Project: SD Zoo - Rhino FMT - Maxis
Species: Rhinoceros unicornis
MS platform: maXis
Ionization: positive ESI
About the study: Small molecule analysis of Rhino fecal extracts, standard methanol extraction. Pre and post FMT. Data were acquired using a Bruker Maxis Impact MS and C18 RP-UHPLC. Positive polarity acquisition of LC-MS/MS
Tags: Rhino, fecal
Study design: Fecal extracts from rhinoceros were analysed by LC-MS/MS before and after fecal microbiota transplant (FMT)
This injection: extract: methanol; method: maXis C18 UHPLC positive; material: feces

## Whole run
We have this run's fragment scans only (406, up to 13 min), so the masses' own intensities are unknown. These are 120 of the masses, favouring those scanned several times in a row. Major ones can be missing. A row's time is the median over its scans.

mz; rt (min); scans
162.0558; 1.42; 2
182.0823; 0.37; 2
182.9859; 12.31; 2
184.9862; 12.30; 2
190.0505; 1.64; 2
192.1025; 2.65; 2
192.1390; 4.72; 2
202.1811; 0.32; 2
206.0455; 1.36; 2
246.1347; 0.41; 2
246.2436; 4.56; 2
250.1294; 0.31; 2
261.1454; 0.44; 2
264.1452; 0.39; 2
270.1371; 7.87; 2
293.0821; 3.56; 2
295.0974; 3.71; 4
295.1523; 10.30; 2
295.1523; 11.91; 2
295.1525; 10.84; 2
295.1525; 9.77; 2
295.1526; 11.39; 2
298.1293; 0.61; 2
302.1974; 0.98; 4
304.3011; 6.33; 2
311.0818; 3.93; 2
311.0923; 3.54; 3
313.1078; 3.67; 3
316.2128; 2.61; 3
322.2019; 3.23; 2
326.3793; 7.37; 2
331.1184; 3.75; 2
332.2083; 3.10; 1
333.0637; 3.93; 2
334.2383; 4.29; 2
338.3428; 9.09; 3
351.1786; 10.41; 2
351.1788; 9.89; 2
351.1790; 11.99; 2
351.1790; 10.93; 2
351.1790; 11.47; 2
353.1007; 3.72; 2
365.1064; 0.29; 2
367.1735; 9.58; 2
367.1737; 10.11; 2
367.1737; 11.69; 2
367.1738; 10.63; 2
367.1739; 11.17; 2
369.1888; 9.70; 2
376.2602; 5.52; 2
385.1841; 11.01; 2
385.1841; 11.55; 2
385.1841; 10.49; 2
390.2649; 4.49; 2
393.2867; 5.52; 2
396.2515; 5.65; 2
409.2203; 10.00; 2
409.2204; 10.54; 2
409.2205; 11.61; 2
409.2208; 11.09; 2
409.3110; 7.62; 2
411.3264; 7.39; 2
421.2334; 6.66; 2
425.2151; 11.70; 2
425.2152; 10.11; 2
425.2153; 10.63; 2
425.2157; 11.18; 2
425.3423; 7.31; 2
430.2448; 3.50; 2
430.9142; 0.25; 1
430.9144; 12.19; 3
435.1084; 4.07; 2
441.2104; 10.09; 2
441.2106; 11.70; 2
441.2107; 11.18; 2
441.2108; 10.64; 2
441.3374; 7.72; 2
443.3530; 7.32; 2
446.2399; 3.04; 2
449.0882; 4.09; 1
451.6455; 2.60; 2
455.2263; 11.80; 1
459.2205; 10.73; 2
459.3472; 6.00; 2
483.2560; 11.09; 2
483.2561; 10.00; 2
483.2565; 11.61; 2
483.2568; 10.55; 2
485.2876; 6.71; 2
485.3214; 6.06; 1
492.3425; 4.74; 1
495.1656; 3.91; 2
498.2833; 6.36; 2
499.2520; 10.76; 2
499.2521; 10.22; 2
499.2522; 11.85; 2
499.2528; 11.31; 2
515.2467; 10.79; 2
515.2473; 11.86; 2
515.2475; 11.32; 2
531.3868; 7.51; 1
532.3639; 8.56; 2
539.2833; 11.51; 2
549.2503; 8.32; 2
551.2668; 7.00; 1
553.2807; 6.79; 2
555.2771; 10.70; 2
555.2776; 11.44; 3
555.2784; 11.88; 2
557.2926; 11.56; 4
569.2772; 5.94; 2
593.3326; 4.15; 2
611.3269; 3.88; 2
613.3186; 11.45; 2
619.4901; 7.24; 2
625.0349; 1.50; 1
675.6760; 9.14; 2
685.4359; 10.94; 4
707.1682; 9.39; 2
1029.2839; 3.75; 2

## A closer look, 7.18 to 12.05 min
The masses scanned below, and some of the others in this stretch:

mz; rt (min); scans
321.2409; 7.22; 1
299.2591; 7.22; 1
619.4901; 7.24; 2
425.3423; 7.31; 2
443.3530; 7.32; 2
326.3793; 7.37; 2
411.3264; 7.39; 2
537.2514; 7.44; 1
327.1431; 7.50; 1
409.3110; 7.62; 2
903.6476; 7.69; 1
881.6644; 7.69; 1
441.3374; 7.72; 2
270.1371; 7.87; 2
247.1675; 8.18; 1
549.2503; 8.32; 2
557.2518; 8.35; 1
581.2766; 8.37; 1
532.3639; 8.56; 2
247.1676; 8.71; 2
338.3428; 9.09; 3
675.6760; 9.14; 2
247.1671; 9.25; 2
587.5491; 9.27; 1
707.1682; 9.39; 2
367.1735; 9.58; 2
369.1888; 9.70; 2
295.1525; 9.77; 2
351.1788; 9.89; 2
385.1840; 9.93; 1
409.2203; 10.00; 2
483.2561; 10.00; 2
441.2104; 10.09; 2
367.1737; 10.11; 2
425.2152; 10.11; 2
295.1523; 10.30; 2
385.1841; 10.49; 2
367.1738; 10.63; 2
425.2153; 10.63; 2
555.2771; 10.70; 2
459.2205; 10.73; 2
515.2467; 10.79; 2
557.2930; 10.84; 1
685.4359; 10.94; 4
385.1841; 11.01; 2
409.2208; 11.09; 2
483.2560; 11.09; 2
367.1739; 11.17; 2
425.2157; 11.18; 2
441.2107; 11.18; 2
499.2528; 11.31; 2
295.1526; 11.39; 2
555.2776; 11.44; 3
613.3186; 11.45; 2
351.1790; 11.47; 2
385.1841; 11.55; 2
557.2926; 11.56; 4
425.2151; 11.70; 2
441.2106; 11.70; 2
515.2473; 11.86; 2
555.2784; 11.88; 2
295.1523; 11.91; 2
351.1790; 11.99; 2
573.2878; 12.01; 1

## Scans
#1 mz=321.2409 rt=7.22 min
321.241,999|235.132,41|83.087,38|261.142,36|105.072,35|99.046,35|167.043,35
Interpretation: Ion formula probably C18H34NaO3+. This scan alone may not settle the call. Confidence 0.72.
Peak formulas, by exact mass:
  321.241: C18H34NaO3+ (precursor)
  235.132: C12H20NaO3+
  105.072: C8H9+
  99.046: C5H7O2+
  83.087: C6H11+
Structure candidates for C18H34O3 [M+Na]+, most likely first:
  FA 18:1+1O, CCCCCCCCC1OC1CCCCCCCC(=O)O 0.33
  other 0.67

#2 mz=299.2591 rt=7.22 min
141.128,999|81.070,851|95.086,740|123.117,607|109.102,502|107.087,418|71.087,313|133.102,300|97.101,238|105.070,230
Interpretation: [M+H]+ of C18H34O3; best candidate, uncertain: 10-Oxooctadecanoic acid, CCCCCCCCC(=O)CCCCCCCCC(=O)O. Confidence 0.65. Likely class: Fatty Acyls.
Peak formulas, by exact mass:
  141.128: C9H17O+
  133.102: C10H13+
  123.117: C9H15+
  109.102: C8H13+
  107.087: C8H11+
  105.070: C8H9+
  97.101: C7H13+
  95.086: C7H11+
  81.070: C6H9+
  71.087: C5H11+
Structure candidates for C18H34O3 [M+H]+, most likely first:
  10-Oxooctadecanoic acid, CCCCCCCCC(=O)CCCCCCCCC(=O)O 0.65
  other 0.35

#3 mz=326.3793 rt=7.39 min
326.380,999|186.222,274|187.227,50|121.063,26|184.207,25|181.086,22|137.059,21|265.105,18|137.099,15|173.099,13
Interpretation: [M]+ of C22H48N; probably Didecyl-dimethylammonium, CCCCCCCCCC[N+](C)(C)CCCCCCCCCC or a near isomer. Confidence 0.77. Likely class: Organonitrogen compounds. This scan alone may not settle the call.
Peak formulas, by exact mass:
  326.380: C22H48N+ (precursor)
  186.222: C12H28N+
  184.207: C12H26N+
Structure candidates for C22H48N [M]+, most likely first:
  Didecyl-dimethylammonium, CCCCCCCCCC[N+](C)(C)CCCCCCCCCC 0.27
  other 0.73

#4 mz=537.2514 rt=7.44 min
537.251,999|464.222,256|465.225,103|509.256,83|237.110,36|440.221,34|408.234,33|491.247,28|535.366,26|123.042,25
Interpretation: Ion C32H33N4O4+, likely [M+H]+ of C32H32N4O4; structure open. This scan alone may not settle the call. Confidence 0.73.
Peak formulas, by exact mass:
  537.251: C32H33N4O4+ (precursor)
  509.256: C31H33N4O3+
  491.247: C31H31N4O2+
  464.222: C31H30NO3+
  440.221: C29H30NO3+
Structure candidates for C32H32N4O4 [M+H]+, most likely first:
  C=Cc1c(C)c2cc3nc(cc4[nH]c(cc5nc(cc1[nH]2)C(C)=C5CC)c(C)c4C(=O)O)C(CCC(=O)O)=C3C 0.08
  CCC1=C(C)C2=CC3=NC(=CC4=NC(=CC5=NC(=CC1=N2)C(C)=C5)C(C)=C4CCC(=O)O)C(CCC(=O)O)=C3C 0.04
  other 0.88

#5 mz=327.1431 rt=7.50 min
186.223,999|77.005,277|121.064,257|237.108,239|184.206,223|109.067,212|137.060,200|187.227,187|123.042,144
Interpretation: Ion formula probably C14H24NaO7+. The call may need more than this one scan.

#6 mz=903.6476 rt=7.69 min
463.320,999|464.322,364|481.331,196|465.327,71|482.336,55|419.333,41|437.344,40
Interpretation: Ion formula probably C58H88NaO6+. Confidence 0.60.

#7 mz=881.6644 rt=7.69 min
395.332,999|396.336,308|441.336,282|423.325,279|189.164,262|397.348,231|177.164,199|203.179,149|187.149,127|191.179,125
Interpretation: Ion formula probably C58H89O6+. Confidence 0.86.
Peak formulas, by exact mass:
  441.336: C29H45O3+
  423.325: C29H43O2+
  397.348: C28H45O+
  395.332: C28H43O+
  203.179: C15H23+
  191.179: C14H23+
  189.164: C14H21+
  187.149: C14H19+
  177.164: C13H21+
Structure candidates for C29H44O3 [2M+H]+, most likely first:
  CC1C(=O)CCC2(C)C1CCC1(C)C2CC=C2C3CC(C)(C)CCC3(C(=O)O)CCC21C 0.21
  C=C1CCC2(C(=O)O)CCC3(C)C(=CCC4C5(C)CCC(O)C(C)C5CCC43C)C2C1C 0.05
  other 0.74

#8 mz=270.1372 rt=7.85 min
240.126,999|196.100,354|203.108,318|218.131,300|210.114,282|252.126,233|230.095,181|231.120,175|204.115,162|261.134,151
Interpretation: Mass differences fit H2O to 252.126, CH2O to 240.126. Tentative formulas, best first: C13H20NO5+, score 0.53. The first would be C13H19NO5 as [M+H]+. Under C13H20NO5+: assigned product ions: 252.126 C13H18NO4+, 240.126 C12H18NO4+, 210.114 C11H16NO3+, 196.100 C10H14NO3+.

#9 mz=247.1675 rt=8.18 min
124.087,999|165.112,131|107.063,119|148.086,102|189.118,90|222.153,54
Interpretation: Ion formula probably C12H19N6+. Confidence 0.74.
Peak formulas, by exact mass:
  148.086: C8H10N3+
  124.087: C6H10N3+
  107.063: C6H7N2+

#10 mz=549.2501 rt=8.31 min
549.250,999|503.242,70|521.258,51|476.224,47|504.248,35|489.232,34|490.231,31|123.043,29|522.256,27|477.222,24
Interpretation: Mass differences fit CO to 521.258, CH2O2 to 503.242, C2H4O2 to 489.232. Tentative formulas, best first: C20H41N2O15+, score 0.18; C33H33N4O4+, score 0.15.

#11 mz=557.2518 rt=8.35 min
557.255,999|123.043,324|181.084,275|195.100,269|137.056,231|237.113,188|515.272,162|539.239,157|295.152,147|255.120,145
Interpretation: Mass differences fit H2O to 539.239. Tentative formulas, best first: C29H37N2O9+, score 0.40.

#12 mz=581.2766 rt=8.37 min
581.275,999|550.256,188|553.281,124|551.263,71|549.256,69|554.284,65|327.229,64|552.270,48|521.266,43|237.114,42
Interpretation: Mass differences fit CO to 553.281, CH4O to 549.256.

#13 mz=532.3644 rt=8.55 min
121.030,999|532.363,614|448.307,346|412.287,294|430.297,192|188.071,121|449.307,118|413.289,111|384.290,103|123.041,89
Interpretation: Ion formula probably C31H50NO6+. Confidence 0.82.
Peak formulas, by exact mass:
  532.363: C31H50NO6+ (precursor)
  448.307: C26H42NO5+
  430.297: C26H40NO4+
  412.287: C26H38NO3+
  384.290: C25H38NO2+
  188.071: C11H10NO2+
  121.030: C7H5O2+

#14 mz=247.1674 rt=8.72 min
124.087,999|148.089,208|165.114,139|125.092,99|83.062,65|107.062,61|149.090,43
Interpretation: Ion formula probably C12H19N6+. Confidence 0.74.
Peak formulas, by exact mass:
  165.114: C8H13N4+
  148.089: C8H10N3+
  124.087: C6H10N3+
  107.062: C6H7N2+
  83.062: C4H7N2+

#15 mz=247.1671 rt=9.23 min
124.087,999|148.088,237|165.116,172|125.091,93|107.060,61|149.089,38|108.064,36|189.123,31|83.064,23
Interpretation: Ion formula probably C12H19N6+. Confidence 0.74.
Peak formulas, by exact mass:
  165.116: C8H13N4+
  148.088: C8H10N3+
  124.087: C6H10N3+
  107.060: C6H7N2+

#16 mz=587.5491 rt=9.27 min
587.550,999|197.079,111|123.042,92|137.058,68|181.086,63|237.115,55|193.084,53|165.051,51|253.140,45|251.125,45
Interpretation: Ion formula probably C36H72N2NaO2+. This ion alone may not settle the call.

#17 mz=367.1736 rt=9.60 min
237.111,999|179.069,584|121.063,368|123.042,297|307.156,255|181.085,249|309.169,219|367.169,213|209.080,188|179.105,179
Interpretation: Ion C17H28NaO7+, likely [M+Na]+ of C17H28O7; structure open. This scan alone may not settle the call. Confidence 0.79.
Peak formulas, by exact mass:
  181.085: C8H14NaO3+
  179.105: C9H16NaO2+
  179.069: C8H12NaO3+
  121.063: C6H10NaO+

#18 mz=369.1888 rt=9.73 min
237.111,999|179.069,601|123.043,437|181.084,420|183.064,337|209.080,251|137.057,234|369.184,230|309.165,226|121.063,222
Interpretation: Ion formula probably C17H30NaO7+. This ion alone may not settle the call. Confidence 0.69.
Peak formulas, by exact mass:
  209.080: C9H14NaO4+
  181.084: C8H14NaO3+
  179.069: C8H12NaO3+
  137.057: C6H10NaO2+
  121.063: C6H10NaO+

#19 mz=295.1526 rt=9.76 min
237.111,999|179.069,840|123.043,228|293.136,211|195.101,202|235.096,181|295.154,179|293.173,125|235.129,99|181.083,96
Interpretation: Ion formula probably C14H24NaO5+. Confidence 0.80.
Peak formulas, by exact mass:
  295.154: C14H24NaO5+ (precursor)
  235.096: C11H16NaO4+
  181.083: C8H14NaO3+
  179.069: C8H12NaO3+
Structure candidates for C14H24O5 [M+Na]+, most likely first:
  1,2-bis[(4S)-2,2-dimethyl-1,3-dioxolan-4-yl]but-3-en-2-ol, C=CC(O)(CC1COC(C)(C)O1)C1COC(C)(C)O1 0.16
  other 0.84

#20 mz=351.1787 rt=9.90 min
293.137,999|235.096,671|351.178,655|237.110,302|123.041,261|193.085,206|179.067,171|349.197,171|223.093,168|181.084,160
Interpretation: Ion C17H28NaO6+, likely [M+Na]+ of C17H28O6; structure open. Confidence 0.83.
Peak formulas, by exact mass:
  351.178: C17H28NaO6+ (precursor)
  235.096: C11H16NaO4+
  223.093: C10H16NaO4+
  193.085: C9H14NaO3+
  181.084: C8H14NaO3+
  179.067: C8H12NaO3+

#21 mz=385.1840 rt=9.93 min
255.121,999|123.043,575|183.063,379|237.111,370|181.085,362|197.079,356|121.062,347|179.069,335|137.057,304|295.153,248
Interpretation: Ion formula probably C17H30NaO8+. Confidence 0.60.
Peak formulas, by exact mass:
  255.121: C11H20NaO5+
  197.079: C8H14NaO4+
  183.063: C7H12NaO4+
  181.085: C8H14NaO3+
  179.069: C8H12NaO3+
  137.057: C6H10NaO2+
  121.062: C6H10NaO+

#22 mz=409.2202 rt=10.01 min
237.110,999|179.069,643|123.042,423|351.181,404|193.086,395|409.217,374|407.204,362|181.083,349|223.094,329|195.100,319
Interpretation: Ion formula probably C20H34NaO7+. This scan alone may not settle the call. Confidence 0.70.
Peak formulas, by exact mass:
  223.094: C10H16NaO4+
  195.100: C9H16NaO3+
  181.083: C8H14NaO3+
  179.069: C8H12NaO3+

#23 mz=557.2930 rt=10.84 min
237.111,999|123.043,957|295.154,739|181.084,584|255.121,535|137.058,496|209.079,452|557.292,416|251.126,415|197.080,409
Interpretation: Tentative formulas, best first: C26H46NaO11+, score 0.15.

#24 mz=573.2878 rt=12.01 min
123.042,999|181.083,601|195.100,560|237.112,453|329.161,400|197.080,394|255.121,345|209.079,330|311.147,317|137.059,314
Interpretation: Tentative formulas, best first: C26H46NaO12+, score 0.10.

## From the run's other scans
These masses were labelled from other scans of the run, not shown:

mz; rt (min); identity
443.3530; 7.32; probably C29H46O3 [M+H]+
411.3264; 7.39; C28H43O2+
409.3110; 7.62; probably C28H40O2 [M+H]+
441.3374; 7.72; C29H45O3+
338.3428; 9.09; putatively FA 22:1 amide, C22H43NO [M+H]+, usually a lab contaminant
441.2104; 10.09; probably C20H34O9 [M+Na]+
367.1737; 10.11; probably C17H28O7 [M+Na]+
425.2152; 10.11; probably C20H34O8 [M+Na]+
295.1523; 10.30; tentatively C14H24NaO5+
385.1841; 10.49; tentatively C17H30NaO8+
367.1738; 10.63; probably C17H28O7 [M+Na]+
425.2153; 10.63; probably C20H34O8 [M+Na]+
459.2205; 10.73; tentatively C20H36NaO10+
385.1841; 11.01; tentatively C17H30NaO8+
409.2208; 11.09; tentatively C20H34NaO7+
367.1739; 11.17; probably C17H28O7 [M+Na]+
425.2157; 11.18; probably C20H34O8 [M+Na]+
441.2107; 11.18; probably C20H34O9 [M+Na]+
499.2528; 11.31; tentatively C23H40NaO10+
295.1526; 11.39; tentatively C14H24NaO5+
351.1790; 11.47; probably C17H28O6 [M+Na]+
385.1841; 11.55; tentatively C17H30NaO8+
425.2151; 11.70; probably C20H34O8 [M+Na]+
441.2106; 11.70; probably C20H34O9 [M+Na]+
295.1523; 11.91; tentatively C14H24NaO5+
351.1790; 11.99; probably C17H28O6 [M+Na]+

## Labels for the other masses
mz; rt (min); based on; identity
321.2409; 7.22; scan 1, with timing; probably [M+Na]+ of the molecule that gives 299.2591 (tentatively 10-Oxooctadecanoic acid)
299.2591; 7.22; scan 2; tentatively 10-Oxooctadecanoic acid, C18H34O3 [M+H]+
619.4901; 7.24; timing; probably [2M+Na]+ of the molecule that gives 299.2591 (tentatively 10-Oxooctadecanoic acid)
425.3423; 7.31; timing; probably [M+H-H2O]+ of the molecule that gives 443.3530 (C29H46O3)
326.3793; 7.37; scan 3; likely Didecyl-dimethylammonium or an isomer, C22H48N [M]+, usually a lab contaminant
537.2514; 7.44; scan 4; probably C32H32N4O4 [M+H]+
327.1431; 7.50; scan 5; tentatively C14H24NaO7+
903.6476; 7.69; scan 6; tentatively C58H88NaO6+
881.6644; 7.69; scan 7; tentatively C58H89O6+
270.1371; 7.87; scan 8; not assigned
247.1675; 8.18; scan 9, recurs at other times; tentatively C12H19N6+ (perhaps background, or a peak's tail)
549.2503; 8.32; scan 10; not assigned
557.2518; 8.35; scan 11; not assigned
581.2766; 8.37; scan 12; not assigned
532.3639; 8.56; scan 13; tentatively C31H50NO6+
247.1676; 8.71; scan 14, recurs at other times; tentatively C12H19N6+ (perhaps background, or a peak's tail)
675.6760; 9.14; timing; probably [2M+H]+ of the molecule that gives 338.3428 (putatively FA 22:1 amide), usually a lab contaminant
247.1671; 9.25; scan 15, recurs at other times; tentatively C12H19N6+ (perhaps background, or a peak's tail)
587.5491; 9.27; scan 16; tentatively C36H72N2NaO2+
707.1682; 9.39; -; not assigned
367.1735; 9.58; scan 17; probably C17H28O7 [M+Na]+
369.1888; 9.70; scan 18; tentatively C17H30NaO7+
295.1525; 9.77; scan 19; tentatively C14H24NaO5+
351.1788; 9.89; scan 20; probably C17H28O6 [M+Na]+
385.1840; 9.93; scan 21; tentatively C17H30NaO8+
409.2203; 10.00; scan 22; tentatively C20H34NaO7+
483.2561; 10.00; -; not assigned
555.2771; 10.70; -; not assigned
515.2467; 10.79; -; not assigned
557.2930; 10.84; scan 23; not assigned
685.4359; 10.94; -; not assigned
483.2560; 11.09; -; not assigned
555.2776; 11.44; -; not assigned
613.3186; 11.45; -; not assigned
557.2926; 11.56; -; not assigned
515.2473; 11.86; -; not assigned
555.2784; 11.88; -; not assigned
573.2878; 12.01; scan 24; not assigned

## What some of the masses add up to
- At 7.22 min, 3 masses probably come from one molecule, tentatively 10-Oxooctadecanoic acid (C18H34O3): 299.2591 [M+H]+, 321.2409 [M+Na]+ and 619.4901 [2M+Na]+.
- At 7.32 min, 2 masses probably come from one molecule, C29H46O3: 443.3530 [M+H]+ and 425.3423 [M+H-H2O]+.
- At 9.09 min, 2 masses probably come from one molecule, putatively FA 22:1 amide (C22H43NO), usually a lab contaminant: 338.3428 [M+H]+ and 675.6760 [2M+H]+.